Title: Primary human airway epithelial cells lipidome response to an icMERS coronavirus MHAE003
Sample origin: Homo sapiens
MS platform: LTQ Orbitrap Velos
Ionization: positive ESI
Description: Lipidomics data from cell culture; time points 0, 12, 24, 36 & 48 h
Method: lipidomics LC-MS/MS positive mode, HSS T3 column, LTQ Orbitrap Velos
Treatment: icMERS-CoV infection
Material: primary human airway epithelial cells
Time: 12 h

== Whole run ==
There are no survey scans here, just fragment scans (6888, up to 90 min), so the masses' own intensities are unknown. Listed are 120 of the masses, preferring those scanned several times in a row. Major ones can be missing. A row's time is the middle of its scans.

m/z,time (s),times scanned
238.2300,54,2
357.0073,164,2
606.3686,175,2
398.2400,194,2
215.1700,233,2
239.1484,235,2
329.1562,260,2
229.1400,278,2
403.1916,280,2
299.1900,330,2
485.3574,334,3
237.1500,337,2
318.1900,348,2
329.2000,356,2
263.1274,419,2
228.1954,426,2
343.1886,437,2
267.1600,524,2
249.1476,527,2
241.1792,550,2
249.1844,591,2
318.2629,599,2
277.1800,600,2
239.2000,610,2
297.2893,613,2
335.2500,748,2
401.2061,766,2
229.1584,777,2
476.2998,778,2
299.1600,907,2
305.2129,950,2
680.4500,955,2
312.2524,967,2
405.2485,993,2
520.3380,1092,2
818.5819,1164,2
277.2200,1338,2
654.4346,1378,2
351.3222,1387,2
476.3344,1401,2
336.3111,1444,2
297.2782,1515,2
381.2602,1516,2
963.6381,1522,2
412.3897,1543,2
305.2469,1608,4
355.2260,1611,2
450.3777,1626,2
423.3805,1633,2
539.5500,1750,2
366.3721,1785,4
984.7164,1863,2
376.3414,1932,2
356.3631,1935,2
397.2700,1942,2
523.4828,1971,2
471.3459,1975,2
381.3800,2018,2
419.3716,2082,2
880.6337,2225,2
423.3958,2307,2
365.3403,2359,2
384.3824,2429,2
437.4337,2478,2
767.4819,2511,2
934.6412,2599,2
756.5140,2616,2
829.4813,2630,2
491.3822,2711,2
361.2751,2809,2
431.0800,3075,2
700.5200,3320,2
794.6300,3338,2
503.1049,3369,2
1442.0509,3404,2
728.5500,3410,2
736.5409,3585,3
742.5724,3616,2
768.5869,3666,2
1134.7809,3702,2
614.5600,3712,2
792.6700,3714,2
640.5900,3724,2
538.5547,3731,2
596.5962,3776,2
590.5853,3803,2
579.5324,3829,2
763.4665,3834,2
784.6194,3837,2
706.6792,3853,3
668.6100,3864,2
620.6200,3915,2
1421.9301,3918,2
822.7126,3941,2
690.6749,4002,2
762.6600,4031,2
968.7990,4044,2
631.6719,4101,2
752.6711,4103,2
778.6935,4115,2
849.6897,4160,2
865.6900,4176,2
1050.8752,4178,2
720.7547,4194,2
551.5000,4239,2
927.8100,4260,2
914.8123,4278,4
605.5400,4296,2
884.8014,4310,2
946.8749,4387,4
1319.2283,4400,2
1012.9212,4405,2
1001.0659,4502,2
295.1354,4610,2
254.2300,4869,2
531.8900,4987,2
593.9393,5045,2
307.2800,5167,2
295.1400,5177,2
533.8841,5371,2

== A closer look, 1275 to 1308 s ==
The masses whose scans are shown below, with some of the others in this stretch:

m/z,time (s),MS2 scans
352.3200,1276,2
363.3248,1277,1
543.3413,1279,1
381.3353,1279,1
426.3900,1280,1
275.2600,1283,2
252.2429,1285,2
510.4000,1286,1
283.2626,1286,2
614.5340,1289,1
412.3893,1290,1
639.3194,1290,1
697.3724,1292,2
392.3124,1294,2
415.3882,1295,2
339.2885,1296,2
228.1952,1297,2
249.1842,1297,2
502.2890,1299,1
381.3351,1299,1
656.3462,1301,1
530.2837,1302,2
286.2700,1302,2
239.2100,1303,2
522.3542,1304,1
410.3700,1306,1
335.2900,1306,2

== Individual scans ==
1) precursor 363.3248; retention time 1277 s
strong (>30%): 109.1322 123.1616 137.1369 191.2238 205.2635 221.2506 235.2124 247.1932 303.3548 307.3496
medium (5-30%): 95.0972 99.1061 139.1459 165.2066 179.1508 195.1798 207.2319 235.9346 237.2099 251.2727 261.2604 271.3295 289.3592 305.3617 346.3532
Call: Tentative composition C24H43O2+. A better scan would help confirm this. Much of the strong signal is not assigned to this ion.

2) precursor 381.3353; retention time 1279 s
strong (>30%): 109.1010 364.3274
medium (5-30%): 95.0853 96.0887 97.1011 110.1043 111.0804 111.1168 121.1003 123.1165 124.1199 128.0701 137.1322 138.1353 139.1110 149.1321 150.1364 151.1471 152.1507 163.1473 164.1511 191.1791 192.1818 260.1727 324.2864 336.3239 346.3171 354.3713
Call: Tentative composition C24H45O3+. A better scan would help confirm this. Much of the strong signal is not assigned to this ion.

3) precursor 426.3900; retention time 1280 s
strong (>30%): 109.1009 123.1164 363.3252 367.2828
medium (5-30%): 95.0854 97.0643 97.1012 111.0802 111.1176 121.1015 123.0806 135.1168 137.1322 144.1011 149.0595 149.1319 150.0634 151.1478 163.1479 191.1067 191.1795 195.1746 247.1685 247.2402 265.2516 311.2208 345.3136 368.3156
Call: Tentative composition C26H52NO3+. A better scan would help confirm this.
Peak formulas, by exact mass: 95.0854 C7H11+; 97.0643 C6H9O+; 97.1012 C7H13+; 109.1009 C8H13+; 111.0802 C7H11O+; 121.1015 C9H13+; 123.0806 C8H11O+; 123.1164 C9H15+; 135.1168 C10H15+; 137.1322 C10H17+; 144.1011 C7H14NO2+; 149.1319 C11H17+; 151.1478 C11H19+; 163.1479 C12H19+; 191.1795 C14H23+; 195.1746 C13H23O+; 265.2516 C18H33O+ loss of C8H19NO2; 345.3136 C24H41O+; 363.3252 C24H43O2+; 368.3156 C22H42NO3+ loss of C4H10

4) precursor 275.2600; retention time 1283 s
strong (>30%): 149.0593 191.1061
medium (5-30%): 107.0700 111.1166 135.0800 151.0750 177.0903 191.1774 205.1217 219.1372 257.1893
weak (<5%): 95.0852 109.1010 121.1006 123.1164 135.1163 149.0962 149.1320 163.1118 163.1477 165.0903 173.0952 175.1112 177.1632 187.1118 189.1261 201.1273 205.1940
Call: Formula: undetermined. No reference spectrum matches.

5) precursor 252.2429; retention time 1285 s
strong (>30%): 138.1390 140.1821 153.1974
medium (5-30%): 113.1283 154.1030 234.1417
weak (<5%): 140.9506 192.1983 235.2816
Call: Ion formula C15H30N3+; adduct and structure open. A better scan would help confirm this. Much of the strong signal is not assigned to this ion.

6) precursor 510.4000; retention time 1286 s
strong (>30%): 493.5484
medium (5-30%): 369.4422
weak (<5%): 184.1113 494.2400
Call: Tentative composition C26H56NO8+. A better scan would help confirm this. Much of the strong signal is not assigned to this ion.

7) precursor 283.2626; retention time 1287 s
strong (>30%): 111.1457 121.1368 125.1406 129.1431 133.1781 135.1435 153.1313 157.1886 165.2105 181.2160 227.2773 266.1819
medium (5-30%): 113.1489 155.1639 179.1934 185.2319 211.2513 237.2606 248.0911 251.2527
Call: Tentative composition C18H35O2+. Much of the strong signal is not assigned to this ion.

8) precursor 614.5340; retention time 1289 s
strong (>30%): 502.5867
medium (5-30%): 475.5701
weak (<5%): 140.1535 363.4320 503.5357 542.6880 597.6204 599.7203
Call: Likely inorganic or metal-containing ion. A better scan would help confirm this.

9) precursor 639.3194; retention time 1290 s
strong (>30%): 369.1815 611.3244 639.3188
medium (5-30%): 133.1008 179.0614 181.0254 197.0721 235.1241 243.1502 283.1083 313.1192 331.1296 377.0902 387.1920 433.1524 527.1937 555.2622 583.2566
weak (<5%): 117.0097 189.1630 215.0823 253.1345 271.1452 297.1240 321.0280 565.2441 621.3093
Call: Precursor loses CO to 611.3244, C4H8 to 583.2566. Fragments with one fitting formula: 133.1008 C10H13+. Candidate ion formulas, none certain: C33H53O8P2+, score 0.44. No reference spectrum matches.

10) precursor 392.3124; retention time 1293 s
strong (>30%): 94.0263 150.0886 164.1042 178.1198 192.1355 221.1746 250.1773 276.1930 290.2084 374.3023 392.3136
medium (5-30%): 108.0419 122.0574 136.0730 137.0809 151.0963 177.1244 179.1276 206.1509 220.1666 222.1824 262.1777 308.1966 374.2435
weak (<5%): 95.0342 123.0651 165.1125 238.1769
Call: Precursor loses H2O to 374.3023. Candidate ion formulas, none certain: C22H43NNaO3+, score 0.13. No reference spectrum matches.

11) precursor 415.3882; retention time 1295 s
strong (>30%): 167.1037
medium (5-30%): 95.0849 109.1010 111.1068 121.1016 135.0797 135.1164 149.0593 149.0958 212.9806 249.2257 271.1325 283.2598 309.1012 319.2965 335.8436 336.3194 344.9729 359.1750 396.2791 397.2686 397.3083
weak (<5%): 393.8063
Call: Fragments with one fitting formula: 135.1164 C10H15+, 121.1016 C9H13+, 109.1010 C8H13+, 95.0849 C7H11+. Formula: undetermined. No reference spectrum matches.

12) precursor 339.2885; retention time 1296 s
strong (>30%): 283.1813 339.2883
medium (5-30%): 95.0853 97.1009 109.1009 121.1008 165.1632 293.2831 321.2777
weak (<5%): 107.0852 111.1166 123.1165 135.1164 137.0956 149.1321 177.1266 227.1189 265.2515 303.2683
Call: Likely formula C21H38O3 ([M+H]+, ion C21H39O3+).

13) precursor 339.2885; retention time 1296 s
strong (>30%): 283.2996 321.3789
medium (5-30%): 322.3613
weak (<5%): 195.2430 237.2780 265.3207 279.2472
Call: Tentative composition C21H39O3+.
Peak formulas, by exact mass: 283.2996 C19H39O+ loss of C2O2

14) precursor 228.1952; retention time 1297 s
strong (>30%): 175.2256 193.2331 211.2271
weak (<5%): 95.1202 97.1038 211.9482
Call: Ion formula C13H26NO2+; adduct and structure open. Much of the strong signal is not assigned to this ion.

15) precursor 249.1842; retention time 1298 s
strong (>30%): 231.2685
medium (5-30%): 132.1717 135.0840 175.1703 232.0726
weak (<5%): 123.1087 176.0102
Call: Ion formula C16H25O2+; adduct and structure open. A better scan would help confirm this. Much of the strong signal is not assigned to this ion.

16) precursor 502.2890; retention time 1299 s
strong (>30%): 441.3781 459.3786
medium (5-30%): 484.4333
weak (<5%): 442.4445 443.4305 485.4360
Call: Ion formula C23H46NNaO7P+; adduct and structure open. A better scan would help confirm this. Much of the strong signal is not assigned to this ion.

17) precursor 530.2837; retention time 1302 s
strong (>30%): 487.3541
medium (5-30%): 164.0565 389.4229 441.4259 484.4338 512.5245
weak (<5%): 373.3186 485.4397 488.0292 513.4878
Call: Ion formula C24H46NNaO8P+; adduct and structure open. A better scan would help confirm this. Much of the strong signal is not assigned to this ion.

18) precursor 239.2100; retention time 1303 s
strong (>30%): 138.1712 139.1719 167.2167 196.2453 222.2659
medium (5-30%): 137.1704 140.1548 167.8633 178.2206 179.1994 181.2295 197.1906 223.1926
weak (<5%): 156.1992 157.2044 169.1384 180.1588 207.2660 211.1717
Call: Ion formula C14H27N2O+; adduct and structure open. A better scan would help confirm this. Much of the strong signal is not assigned to this ion.

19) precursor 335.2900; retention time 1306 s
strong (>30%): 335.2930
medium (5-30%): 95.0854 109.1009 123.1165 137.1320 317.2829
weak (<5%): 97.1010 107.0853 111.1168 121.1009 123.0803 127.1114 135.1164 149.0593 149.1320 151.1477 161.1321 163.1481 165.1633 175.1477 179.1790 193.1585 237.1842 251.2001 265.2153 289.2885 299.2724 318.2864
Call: Fragments with one fitting formula: 135.1164 C10H15+, 123.1165 C9H15+, 121.1009 C9H13+, 111.1168 C8H15+, 109.1009 C8H13+, 107.0853 C8H11+, 97.1010 C7H13+, 95.0854 C7H11+. Formula: undetermined. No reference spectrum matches.

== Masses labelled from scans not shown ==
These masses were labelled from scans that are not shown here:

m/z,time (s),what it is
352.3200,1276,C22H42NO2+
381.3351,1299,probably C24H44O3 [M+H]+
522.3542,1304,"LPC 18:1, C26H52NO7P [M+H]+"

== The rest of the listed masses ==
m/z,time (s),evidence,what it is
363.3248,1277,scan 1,tentatively C24H43O2+ (the spectrum may be mixed)
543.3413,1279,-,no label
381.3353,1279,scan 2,tentatively C24H45O3+ (the spectrum may be mixed)
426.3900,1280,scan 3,tentatively C26H52NO3+
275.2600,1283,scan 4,no label
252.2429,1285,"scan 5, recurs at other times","probably C15H30N3+ (the spectrum may be mixed) (perhaps background, or a peak's tail)"
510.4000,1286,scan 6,tentatively C26H56NO8+ (the spectrum may be mixed)
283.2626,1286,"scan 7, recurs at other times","tentatively C18H35O2+ (the spectrum may be mixed) (perhaps background, or a peak's tail)"
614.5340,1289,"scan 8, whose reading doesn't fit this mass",no label
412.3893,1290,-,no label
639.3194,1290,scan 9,no label
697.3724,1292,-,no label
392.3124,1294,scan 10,no label
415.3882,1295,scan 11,no label
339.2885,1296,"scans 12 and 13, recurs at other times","probably C21H38O3 [M+H]+ (perhaps background, or a peak's tail)"
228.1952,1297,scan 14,probably C13H26NO2+ (the spectrum may be mixed)
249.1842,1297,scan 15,probably C16H25O2+ (the spectrum may be mixed)
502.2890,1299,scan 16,probably C23H46NNaO7P+ (the spectrum may be mixed)
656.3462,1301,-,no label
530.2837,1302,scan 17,probably C24H46NNaO8P+ (the spectrum may be mixed)
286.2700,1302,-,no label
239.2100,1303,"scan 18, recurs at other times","probably C14H27N2O+ (the spectrum may be mixed) (perhaps background, or a peak's tail)"
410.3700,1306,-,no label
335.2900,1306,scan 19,no label